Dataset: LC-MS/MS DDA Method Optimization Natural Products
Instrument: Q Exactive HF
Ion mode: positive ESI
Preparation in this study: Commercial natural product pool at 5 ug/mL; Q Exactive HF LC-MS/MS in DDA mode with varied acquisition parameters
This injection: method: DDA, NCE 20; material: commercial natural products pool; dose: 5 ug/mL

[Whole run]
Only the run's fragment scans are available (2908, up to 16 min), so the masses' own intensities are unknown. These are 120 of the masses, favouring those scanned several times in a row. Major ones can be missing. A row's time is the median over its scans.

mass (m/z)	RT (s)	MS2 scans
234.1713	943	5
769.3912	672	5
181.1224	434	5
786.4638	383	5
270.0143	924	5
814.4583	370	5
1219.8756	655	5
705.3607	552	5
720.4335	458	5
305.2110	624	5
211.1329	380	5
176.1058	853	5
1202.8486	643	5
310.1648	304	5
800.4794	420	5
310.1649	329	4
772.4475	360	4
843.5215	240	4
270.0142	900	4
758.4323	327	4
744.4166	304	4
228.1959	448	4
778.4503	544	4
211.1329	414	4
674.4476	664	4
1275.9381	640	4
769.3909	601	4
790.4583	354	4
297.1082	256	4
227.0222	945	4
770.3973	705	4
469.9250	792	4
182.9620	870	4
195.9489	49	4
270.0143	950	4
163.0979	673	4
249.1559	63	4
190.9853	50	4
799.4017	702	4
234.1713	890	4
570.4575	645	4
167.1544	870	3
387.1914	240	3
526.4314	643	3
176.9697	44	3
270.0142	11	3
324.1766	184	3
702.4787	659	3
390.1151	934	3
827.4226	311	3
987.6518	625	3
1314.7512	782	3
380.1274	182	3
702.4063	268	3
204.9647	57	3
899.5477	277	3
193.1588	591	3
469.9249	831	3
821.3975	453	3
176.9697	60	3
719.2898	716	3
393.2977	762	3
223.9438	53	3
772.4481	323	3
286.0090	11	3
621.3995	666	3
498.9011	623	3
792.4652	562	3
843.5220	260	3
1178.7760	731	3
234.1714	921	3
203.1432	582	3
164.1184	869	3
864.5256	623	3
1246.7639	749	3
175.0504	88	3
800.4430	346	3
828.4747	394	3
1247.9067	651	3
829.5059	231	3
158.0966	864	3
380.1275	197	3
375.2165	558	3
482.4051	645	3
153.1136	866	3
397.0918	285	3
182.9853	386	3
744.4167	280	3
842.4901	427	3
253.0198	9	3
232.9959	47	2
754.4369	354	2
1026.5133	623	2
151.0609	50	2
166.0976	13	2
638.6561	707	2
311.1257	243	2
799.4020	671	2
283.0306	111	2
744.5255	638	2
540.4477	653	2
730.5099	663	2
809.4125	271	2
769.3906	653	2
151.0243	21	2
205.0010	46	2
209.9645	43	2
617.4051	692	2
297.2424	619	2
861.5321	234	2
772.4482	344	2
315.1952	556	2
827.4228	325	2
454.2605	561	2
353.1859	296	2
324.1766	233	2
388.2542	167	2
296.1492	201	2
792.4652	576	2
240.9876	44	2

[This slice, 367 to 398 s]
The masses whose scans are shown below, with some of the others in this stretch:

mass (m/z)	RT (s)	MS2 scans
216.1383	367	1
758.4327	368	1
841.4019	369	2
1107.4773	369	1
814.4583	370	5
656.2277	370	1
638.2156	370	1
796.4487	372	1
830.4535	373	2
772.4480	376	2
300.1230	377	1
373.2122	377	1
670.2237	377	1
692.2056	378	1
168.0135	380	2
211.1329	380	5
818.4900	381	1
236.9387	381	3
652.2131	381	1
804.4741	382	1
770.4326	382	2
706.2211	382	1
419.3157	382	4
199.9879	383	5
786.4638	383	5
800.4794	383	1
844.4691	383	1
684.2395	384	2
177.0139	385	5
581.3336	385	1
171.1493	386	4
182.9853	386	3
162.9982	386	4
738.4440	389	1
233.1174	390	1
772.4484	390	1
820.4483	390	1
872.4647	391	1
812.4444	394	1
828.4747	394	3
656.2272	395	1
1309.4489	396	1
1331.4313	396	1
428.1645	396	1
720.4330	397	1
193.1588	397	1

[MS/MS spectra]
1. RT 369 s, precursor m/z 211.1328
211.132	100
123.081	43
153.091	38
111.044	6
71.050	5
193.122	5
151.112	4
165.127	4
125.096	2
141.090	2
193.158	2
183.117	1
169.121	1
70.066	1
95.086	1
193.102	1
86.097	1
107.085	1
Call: The ion is C12H19O3+.
Annotated peaks: 71.050: C4H7O+ loss of C8H12O2 | 111.044: C6H7O2+ loss of C6H12O | 123.081: C8H11O+ loss of C4H8O2 | 125.096: C8H13O+ loss of C4H6O2 | 141.090: C8H13O2+ loss of C4H6O | 151.112: C10H15O+ loss of C2H4O2 | 153.091: C9H13O2+ loss of C3H6O | 165.127: C11H17O+ loss of CH2O2 | 193.122: C12H17O2+ loss of H2O | 211.132: precursor

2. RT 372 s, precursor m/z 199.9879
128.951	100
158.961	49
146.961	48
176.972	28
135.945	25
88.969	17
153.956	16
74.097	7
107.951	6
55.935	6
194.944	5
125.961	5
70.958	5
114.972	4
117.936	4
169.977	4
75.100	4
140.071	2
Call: Reads as inorganic or metal-containing ion.

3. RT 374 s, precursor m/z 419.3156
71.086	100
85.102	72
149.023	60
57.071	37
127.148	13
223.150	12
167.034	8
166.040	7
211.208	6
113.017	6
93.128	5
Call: Likely formula C26H42O4 ([M+H]+, ion C26H43O4+). Class: Benzene and substituted derivatives.
Annotated peaks: 57.071: C4H9+ | 71.086: C5H11+ | 85.102: C6H13+ | 127.148: C9H19+ | 149.023: C8H5O3+ | 167.034: C8H7O4+

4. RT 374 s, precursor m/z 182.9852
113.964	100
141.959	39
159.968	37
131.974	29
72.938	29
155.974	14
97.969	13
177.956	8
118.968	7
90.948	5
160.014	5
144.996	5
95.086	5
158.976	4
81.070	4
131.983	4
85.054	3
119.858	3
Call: Reads as inorganic or metal-containing ion.

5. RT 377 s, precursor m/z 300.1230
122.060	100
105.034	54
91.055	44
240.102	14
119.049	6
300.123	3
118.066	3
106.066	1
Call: C17H17NO4, [M+H]+, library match (level 2). SMILES COC(=O)C(O)C(NC(=O)c1ccccc1)c1ccccc1. Compound class: Benzene and substituted derivatives.
Annotated peaks: 91.055: C7H7+ benzyl/tropylium | 105.034: C7H5O+ benzoyl | 106.066: C7H8N+ loss of C10H10O4 | 118.066: C8H8N+ loss of C9H10O4 | 119.049: C8H7O+ loss of C9H11NO3 | 122.060: C7H8NO+ (piece *NC(=O)c1ccccc1) | 240.102: C15H14NO2+ (piece *C(O)C(NC(=O)c1ccccc1)c1ccccc1) | 300.123: precursor

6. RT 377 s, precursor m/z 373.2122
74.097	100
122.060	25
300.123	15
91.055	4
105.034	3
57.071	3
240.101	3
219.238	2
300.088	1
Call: Best ion formula, uncertain: C21H29N2O4+.
Annotated peaks: 74.097: C4H12N+ | 122.060: C7H8NO+ | 300.123: C17H18NO4+ loss of C4H11N

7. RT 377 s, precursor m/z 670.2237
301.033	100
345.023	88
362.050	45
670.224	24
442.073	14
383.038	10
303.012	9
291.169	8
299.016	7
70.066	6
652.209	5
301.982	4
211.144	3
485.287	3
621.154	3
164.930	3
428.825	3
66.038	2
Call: Likely formula C32H40BrN5O6 ([M+H]+, ion C32H41BrN5O6+). Class: Ergoline and derivatives.
Possible structures for C32H40BrN5O6 [M+H]+ (probability): CC(C)CC1C(=O)N2CCCC2C2(O)OC(NC(=O)C3(O)C=C4c5cccc6[nH]c(Br)c(c56)CC4N(C)C3)(C(C)C)C(=O)N12, p=0.21 | CC(C)CC1C(=O)N2CCCC2C2(O)OC(NC(=O)C3C=C4c5cccc6[nH]c(Br)c(c56)CC4[N+](C)([O-])C3)(C(C)C)C(=O)N12, p=0.07 | CCC(C)C1C(=O)N2CCCC2C2(O)OC(NC(=O)C3(O)C=C4c5cccc6[nH]c(Br)c(c56)CC4N(C)C3)(C(C)C)C(=O)N12 (in silico), p=0.04 | not listed, p=0.68
Annotated peaks: 70.066: C4H8N+ | 345.023: C16H14BrN2O2+ | 362.050: C16H17BrN3O2+ | 442.073: C16H21BrN5O5+ | 670.224: precursor

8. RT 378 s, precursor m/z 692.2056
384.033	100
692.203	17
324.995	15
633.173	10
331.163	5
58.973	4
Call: Elutes with scan 7, and the two masses fit one molecule, C32H40BrN5O6, as [M+H]+ there and [M+Na]+ here. Tentatively CC(C)CC1C(=O)N2CCCC2C2(OO)OC(NC(=O)C3C=C4c5cccc6[nH]c(Br)c(c56)CC4N(C)C3)(C(C)C)C(=O)N12 or a related isomer (C32H40BrN5O6, [M+Na]+). Class: Ergoline and derivatives. This ion alone may not settle the call.
Annotated peaks: 324.995: C14H11BrN2NaO+ | 384.033: C16H16BrN3NaO2+ | 633.173: C32H34BrN4O5+ | 692.203: precursor

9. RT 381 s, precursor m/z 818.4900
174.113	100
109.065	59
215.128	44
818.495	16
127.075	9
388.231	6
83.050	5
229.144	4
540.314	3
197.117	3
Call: Likely formula C41H71NO15 ([M+H]+, ion C41H72NO15+). Class: Carboxylic acids and derivatives.
Annotated peaks: 83.050: C5H7O+ | 109.065: C7H9O+ | 127.075: C7H11O2+ | 174.113: C8H16NO3+ | 215.128: C11H19O4+ | 818.495: precursor

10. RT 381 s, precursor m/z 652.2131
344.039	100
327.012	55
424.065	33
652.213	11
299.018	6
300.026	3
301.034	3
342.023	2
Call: Likely formula C32H38BrN5O5 ([M+H]+, ion C32H39BrN5O5+).
Possible structures for C32H38BrN5O5 [M+H]+ (probability): CC(C)CC1C(=O)N2CCCC2C2(O)OC(NC(=O)C3=CN(C)C4Cc5c(Br)[nH]c6cccc(c56)C4=C3)(C(C)C)C(=O)N12 (in silico), p=0.07 | CCC(C)C1C(=O)N2CCCC2C2(O)OC(NC(=O)C3=CN(C)C4Cc5c(Br)[nH]c6cccc(c56)C4=C3)(C(C)C)C(=O)N12 (in silico), p=0.03 | not listed, p=0.90
Annotated peaks: 299.018: C15H12BrN2+ | 327.012: C16H12BrN2O+ | 344.039: C16H15BrN3O+ | 424.065: C21H19BrN3O2+ | 652.213: precursor

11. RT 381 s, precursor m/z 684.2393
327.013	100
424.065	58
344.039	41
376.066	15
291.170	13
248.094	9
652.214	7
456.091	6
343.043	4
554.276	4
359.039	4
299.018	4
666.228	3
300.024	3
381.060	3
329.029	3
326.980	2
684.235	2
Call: Likely formula C33H42BrN5O6 ([M+H]+, ion C33H43BrN5O6+). Class: Ergoline and derivatives.
Possible structures for C33H42BrN5O6 [M+H]+ (probability): COC1(C(=O)NC2(C(C)C)OC3(O)C4CCCN4C(=O)C(CC(C)C)N3C2=O)C=C2c3cccc4[nH]c(Br)c(c34)CC2N(C)C1 (in silico), p=0.17 | CCC(C)C1C(=O)N2CCCC2C2(O)OC(NC(=O)C3(OC)C=C4c5cccc6[nH]c(Br)c(c56)CC4N(C)C3)(C(C)C)C(=O)N12 (in silico), p=0.03 | not listed, p=0.80
Annotated peaks: 291.170: C16H23N2O3+ | 327.013: C16H12BrN2O+ | 344.039: C16H15BrN3O+ | 376.066: C17H19BrN3O2+ | 424.065: C21H19BrN3O2+ | 652.214: C32H39BrN5O5+ loss of CH4O | 684.235: precursor

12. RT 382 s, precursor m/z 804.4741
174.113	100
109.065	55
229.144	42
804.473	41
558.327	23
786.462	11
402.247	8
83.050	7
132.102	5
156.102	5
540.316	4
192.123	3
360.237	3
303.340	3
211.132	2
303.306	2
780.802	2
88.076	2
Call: Tentatively COC1C(OC(C)=O)CC(=O)OC(C)CC=CC(O)C(C)CC(CCO)C1OC1OC(C)C(OC2CC(C)(O)C(OC(=O)CC(C)C)C(C)O2)C(N(C)C)C1O or a related isomer (C40H69NO15, [M+H]+).
Possible structures for C40H69NO15 [M+H]+ (probability): COC1C(OC(C)=O)CC(=O)OC(C)CC=CC(O)C(C)CC(CCO)C1OC1OC(C)C(OC2CC(C)(O)C(OC(=O)CC(C)C)C(C)O2)C(N(C)C)C1O, p=0.17 | not listed, p=0.83
Annotated peaks: 83.050: C5H7O+ | 109.065: C7H9O+ | 132.102: C6H14NO2+ | 156.102: C8H14NO2+ | 174.113: C8H16NO3+ | 229.144: C12H21O4+ | 558.327: C28H48NO10+ | 786.462: C40H68NO14+ loss of H2O | 804.473: precursor

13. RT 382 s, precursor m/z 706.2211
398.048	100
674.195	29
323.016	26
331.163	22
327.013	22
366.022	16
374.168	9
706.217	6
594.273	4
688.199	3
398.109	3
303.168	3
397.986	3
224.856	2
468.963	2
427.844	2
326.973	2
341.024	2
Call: Comes out with scan 11, and together they fit one molecule, C33H42BrN5O6, as [M+H]+ there and [M+Na]+ here. That would make the ion C33H42BrN5NaO6+.
Annotated peaks: 323.016: C15H13BrN2Na+ | 366.022: C16H14BrN3NaO+ | 398.048: C17H18BrN3NaO2+ | 674.195: C32H38BrN5NaO5+ loss of CH4O | 706.217: precursor

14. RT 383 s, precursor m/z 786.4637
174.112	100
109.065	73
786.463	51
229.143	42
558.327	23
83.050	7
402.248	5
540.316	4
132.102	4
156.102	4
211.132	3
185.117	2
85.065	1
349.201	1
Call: Elutes with scan 12, and together they fit one molecule, C40H69NO15, as [M+H]+ there and [M+H-H2O]+ here. Going by this scan only: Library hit: Turimycin H-5; C40H67NO14; [M+H]+; COC1C(O)CC(=O)OC(C)CC=CC=CC(O)C(C)CC(CC=O)C1OC1OC(C)C(OC2CC(C)(O)C(OC(=O)CC(C)C)C(C)O2)C(N(C)C)C1O. Belongs to Organic oxygen compounds / Organooxygen compounds.
Annotated peaks: 83.050: C5H7O+ | 109.065: C7H9O+ | 156.102: C8H14NO2+ | 174.112: C8H16NO3+ | 211.132: C12H19O3+ | 229.143: C12H21O4+ (piece *C1CC(C)(O)C(OC(=O)CC(C)C)C(C)O1) | 540.316: C28H46NO9+ | 558.327: C28H48NO10+ | 786.463: precursor

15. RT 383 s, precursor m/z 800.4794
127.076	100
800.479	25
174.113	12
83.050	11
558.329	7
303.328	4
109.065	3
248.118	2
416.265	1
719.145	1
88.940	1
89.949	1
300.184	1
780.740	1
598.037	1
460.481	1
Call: Likely formula C41H69NO14 ([M+H]+, ion C41H70NO14+).
Possible structures for C41H69NO14 [M+H]+ (probability): Leucomycin A13, CCCCCC(=O)OC1C(C)OC(OC2C(C)OC(OC3C(CC=O)CC(C)C(O)C=CC=CCC(C)OC(=O)CC(O)C3OC)C(O)C2N(C)C)CC1(C)O, p=0.19 | CCC(=O)OC1CC(=O)OC(C)CC=CC=CC(O)C(C)CC(CC)C(OC2OC(C)C(OC3CC(C)(O)C(OC(=O)CC)C(C)O3)C(N(C)C)C2O)C1OC, p=0.06 | CCCCCC(=O)OC1(C)CC(OC2C(C)OC(OC3C(CC=O)CC(C)C(O)C=CC=CCC(C)OC(=O)CC(O)C3OC)C(O)C2N(C)C)OC(C)C1O, p=0.03 | not listed, p=0.72
Annotated peaks: 83.050: C5H7O+ | 127.076: C7H11O2+ | 174.113: C8H16NO3+ | 558.329: C28H48NO10+ | 800.479: precursor

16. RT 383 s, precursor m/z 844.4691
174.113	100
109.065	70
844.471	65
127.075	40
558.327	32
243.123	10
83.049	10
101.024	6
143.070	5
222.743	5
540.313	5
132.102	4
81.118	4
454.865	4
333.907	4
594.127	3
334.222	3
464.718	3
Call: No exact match. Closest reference: Turimycin H-5, COC1C(O)CC(=O)OC(C)CC=CC=CC(O)C(C)CC(CC=O)C1OC1OC(C)C(OC2CC(C)(O)C(OC(=O)CC(C)C)C(C)O2)C(N(C)C)C1O ([M+H]+ 786.4634), shifted by +58.0055 (+C2H2O2). Likely C42H69NO16, observed as [M+H]+. The scaffold is a hypothesis.
Annotated peaks: 83.049: C5H7O+ | 109.065: C7H9O+ | 127.075: C7H11O2+ | 132.102: C6H14NO2+ | 143.070: C7H11O3+ | 174.113: C8H16NO3+ | 243.123: C12H19O5+ | 558.327: C28H48NO10+ | 844.471: precursor

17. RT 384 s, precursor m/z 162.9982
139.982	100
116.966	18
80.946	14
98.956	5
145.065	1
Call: Reads as inorganic or metal-containing ion.

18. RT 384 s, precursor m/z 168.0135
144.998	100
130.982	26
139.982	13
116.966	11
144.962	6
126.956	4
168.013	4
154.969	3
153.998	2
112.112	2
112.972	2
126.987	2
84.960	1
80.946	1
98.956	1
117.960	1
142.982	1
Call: Reads as inorganic or metal-containing ion.

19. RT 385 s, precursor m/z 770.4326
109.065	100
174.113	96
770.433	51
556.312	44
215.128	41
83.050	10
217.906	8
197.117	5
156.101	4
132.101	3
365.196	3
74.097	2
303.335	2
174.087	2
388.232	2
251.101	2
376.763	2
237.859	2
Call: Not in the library, but it fragments like a known compound (COC1C(O)CC(=O)OC(C)C=CC=CCC(=O)C(C)CC(CC=O)C1OC1OC(C)C(OC2CC(C)(O)C(OC(=O)CC(C)C)C(C)O2)C(N(C)C)C1O) offset by -14.0157 = -CH2. Ion C39H64NO14+, neutral C39H63NO14. The link is tentative.
Annotated peaks: 83.050: C5H7O+ | 109.065: C7H9O+ | 132.101: C6H14NO2+ | 156.101: C8H14NO2+ | 174.113: C8H16NO3+ | 215.128: C11H19O4+ | 556.312: C28H46NO10+ | 770.433: precursor

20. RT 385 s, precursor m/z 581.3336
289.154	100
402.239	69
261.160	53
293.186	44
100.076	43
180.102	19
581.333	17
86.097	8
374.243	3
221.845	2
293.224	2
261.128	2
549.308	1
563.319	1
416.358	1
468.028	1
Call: [M+H]+ of C32H44N4O6; probably COC(=O)C(Cc1ccccc1)NC(=O)C(CC(C)C)NC(=O)C(CCc1ccccc1)NC(=O)CN1CCOCC1 or a near isomer.
Annotated peaks: 86.097: C5H12N+ | 100.076: C5H10NO+ | 180.102: C10H14NO2+ | 261.160: C15H21N2O2+ | 289.154: C16H21N2O3+ | 293.186: C16H25N2O3+ | 402.239: C22H32N3O4+ loss of C10H13NO2 | 581.333: precursor

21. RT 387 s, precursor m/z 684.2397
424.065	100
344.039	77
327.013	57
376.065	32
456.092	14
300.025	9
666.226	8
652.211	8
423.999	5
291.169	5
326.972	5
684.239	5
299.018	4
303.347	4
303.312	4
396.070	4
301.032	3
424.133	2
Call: Likely formula C33H42BrN5O6 ([M+H]+, ion C33H43BrN5O6+). Class: Ergoline and derivatives.
Possible structures for C33H42BrN5O6 [M+H]+ (probability): COC1(C(=O)NC2(C(C)C)OC3(O)C4CCCN4C(=O)C(CC(C)C)N3C2=O)C=C2c3cccc4[nH]c(Br)c(c34)CC2N(C)C1 (in silico), p=0.17 | CCC(C)C1C(=O)N2CCCC2C2(O)OC(NC(=O)C3(OC)C=C4c5cccc6[nH]c(Br)c(c56)CC4N(C)C3)(C(C)C)C(=O)N12 (in silico), p=0.03 | not listed, p=0.80
Annotated peaks: 326.972: C10H8BrN4O4+ | 327.013: C16H12BrN2O+ | 344.039: C16H15BrN3O+ | 376.065: C17H19BrN3O2+ | 424.065: C21H19BrN3O2+ | 456.092: C22H23BrN3O3+ | 684.239: precursor

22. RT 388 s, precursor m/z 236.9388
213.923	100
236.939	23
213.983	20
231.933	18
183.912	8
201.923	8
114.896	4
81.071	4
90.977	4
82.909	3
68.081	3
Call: Reads as inorganic or metal-containing ion.

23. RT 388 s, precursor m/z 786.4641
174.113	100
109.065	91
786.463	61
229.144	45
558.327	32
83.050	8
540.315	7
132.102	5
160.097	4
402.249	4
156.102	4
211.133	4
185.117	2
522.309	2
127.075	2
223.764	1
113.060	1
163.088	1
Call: Comes out with scan 12, and the two masses fit one molecule, C40H69NO15, as [M+H]+ there and [M+H-H2O]+ here. From this scan alone: Turimycin H-5, C40H67NO14, [M+H]+, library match (level 2). SMILES COC1C(O)CC(=O)OC(C)CC=CC=CC(O)C(C)CC(CC=O)C1OC1OC(C)C(OC2CC(C)(O)C(OC(=O)CC(C)C)C(C)O2)C(N(C)C)C1O. Belongs to Organic oxygen compounds / Organooxygen compounds.
Annotated peaks: 83.050: C5H7O+ | 109.065: C7H9O+ | 156.102: C8H14NO2+ | 174.113: C8H16NO3+ | 211.133: C12H19O3+ | 229.144: C12H21O4+ (piece *C1CC(C)(O)C(OC(=O)CC(C)C)C(C)O1) | 558.327: C28H48NO10+ | 786.463: precursor

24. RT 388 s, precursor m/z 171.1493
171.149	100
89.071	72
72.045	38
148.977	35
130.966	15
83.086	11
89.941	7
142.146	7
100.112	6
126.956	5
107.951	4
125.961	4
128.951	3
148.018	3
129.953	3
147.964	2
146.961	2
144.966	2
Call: Tentatively 3-Cyclohexyl-1,1-dimethylurea, CN(C)C(=O)NC1CCCCC1 (C9H18N2O, [M+H]+).
Possible structures for C9H18N2O [M+H]+ (probability): 3-Cyclohexyl-1,1-dimethylurea, CN(C)C(=O)NC1CCCCC1, p=0.58 | not listed, p=0.42
Annotated peaks: 72.045: C3H6NO+ loss of C6H13N | 83.086: C6H11+ loss of C3H8N2O | 89.071: C3H9N2O+ loss of C6H10 | 100.112: C6H14N+ loss of C3H5NO | 171.149: precursor

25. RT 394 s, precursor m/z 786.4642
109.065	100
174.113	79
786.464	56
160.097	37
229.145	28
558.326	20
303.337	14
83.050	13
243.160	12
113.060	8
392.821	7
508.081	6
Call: Comes out with scan 12, and together they fit one molecule, C40H69NO15, as [M+H]+ there and [M+H-H2O]+ here. Without that clue: [M+H]+ of C40H67NO14: Turimycin H-5, COC1C(O)CC(=O)OC(C)CC=CC=CC(O)C(C)CC(CC=O)C1OC1OC(C)C(OC2CC(C)(O)C(OC(=O)CC(C)C)C(C)O2)C(N(C)C)C1O, or an isomer much like it.
Possible structures for C40H67NO14 [M+H]+ (probability): Turimycin H-5, COC1C(O)CC(=O)OC(C)CC=CC=CC(O)C(C)CC(CC=O)C1OC1OC(C)C(OC2CC(C)(O)C(OC(=O)CC(C)C)C(C)O2)C(N(C)C)C1O, p=0.47 | CCCC(=O)OC1C(C)OC(OC2C(C)OC(OC3C(CC=O)CC(C)C(O)C=CC=CCC(C)OC(=O)CC(O)C3OC)C(O)C2N(C)C)CC1(C)OC, p=0.07 | not listed, p=0.46
Annotated peaks: 83.050: C5H7O+ | 109.065: C7H9O+ | 113.060: C6H9O2+ | 160.097: C7H14NO3+ | 174.113: C8H16NO3+ | 786.464: precursor

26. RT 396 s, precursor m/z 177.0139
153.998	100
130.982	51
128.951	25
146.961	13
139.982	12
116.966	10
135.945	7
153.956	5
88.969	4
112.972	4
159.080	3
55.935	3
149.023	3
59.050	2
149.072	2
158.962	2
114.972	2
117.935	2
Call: Reads as inorganic or metal-containing ion.

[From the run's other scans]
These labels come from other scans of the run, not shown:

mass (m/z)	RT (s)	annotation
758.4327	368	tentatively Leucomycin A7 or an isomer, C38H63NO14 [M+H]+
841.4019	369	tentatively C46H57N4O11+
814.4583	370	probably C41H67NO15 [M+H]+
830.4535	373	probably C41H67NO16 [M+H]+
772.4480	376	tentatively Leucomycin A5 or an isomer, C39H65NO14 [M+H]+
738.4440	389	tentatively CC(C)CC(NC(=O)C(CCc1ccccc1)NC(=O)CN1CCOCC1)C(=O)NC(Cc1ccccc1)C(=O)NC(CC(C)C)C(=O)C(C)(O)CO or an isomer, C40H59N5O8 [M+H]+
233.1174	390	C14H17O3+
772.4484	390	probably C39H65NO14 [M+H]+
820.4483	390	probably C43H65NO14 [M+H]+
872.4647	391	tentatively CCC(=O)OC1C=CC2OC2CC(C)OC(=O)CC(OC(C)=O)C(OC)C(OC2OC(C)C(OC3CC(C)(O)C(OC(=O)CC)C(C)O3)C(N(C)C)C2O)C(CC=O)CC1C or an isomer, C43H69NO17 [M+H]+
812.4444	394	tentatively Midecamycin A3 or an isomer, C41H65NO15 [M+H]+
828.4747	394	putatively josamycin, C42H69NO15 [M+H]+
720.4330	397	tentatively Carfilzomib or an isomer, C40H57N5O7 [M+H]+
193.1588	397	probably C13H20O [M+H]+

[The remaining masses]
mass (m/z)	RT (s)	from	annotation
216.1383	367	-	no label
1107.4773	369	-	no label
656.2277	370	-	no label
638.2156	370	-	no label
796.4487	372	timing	probably [M+H-H2O]+ of the molecule that gives 814.4583 (C41H67NO15)
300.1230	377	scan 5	putatively COC(=O)C(O)C(NC(=O)c1ccccc1)c1ccccc1, C17H17NO4 [M+H]+
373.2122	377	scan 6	tentatively C21H29N2O4+
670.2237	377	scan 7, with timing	probably [M+H]+ of the molecule that gives 692.2056 (C32H40BrN5O6)
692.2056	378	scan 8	tentatively CC(C)CC1C(=O)N2CCCC2C2(OO)OC(NC(=O)C3C=C4c5cccc6[nH]c(Br)c(c56)CC4N(C)C3)(C(C)C)C(=O)N12 or an isomer, C32H40BrN5O6 [M+Na]+
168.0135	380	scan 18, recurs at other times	probably an inorganic or metal-containing ion (perhaps background, or a peak's tail)
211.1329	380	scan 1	C12H19O3+
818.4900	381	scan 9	probably C41H71NO15 [M+H]+
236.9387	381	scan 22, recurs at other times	probably an inorganic or metal-containing ion (perhaps background, or a peak's tail)
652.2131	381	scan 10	probably C32H38BrN5O5 [M+H]+
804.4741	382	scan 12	tentatively COC1C(OC(C)=O)CC(=O)OC(C)CC=CC(O)C(C)CC(CCO)C1OC1OC(C)C(OC2CC(C)(O)C(OC(=O)CC(C)C)C(C)O2)C(N(C)C)C1O or an isomer, C40H69NO15 [M+H]+
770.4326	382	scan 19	C39H64NO14+
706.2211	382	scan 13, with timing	probably [M+Na]+ of the molecule that gives 684.2395 (C33H42BrN5O6)
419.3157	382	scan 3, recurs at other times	probably C26H42O4 [M+H]+ (perhaps background, or a peak's tail)
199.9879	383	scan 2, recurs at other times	probably an inorganic or metal-containing ion (perhaps background, or a peak's tail)
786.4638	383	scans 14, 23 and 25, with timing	putatively Turimycin H-5, C40H67NO14 [M+H]+, though it may just be [M+H-H2O]+ of the molecule that gives 804.4741 (C40H69NO15)
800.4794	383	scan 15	probably C41H69NO14 [M+H]+
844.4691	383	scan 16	probably C42H69NO16 [M+H]+
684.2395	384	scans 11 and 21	probably C33H42BrN5O6 [M+H]+
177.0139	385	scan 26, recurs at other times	probably an inorganic or metal-containing ion (perhaps background, or a peak's tail)
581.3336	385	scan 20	likely COC(=O)C(Cc1ccccc1)NC(=O)C(CC(C)C)NC(=O)C(CCc1ccccc1)NC(=O)CN1CCOCC1 or an isomer, C32H44N4O6 [M+H]+
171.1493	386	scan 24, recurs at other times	tentatively 3-Cyclohexyl-1,1-dimethylurea, C9H18N2O [M+H]+ (perhaps background, or a peak's tail)
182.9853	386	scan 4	probably an inorganic or metal-containing ion
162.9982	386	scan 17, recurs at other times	probably an inorganic or metal-containing ion (perhaps background, or a peak's tail)
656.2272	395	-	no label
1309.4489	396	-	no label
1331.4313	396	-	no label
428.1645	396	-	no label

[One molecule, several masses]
- At 370 s, 2 masses probably come from one molecule, C41H67NO15: 814.4583 [M+H]+ and 796.4487 [M+H-H2O]+.
- At 378 s, 2 masses probably come from one molecule, tentatively CC(C)CC1C(=O)N2CCCC2C2(OO)OC(NC(=O)C3C=C4c5cccc6[nH]c(Br)c(c56)CC4N(C)C3)(C(C)C)C(=O)N12 or an isomer (C32H40BrN5O6): 692.2056 [M+Na]+ and 670.2237 [M+H]+.
- At 384 s, 2 masses probably come from one molecule, C33H42BrN5O6: 684.2395 [M+H]+ and 706.2211 [M+Na]+.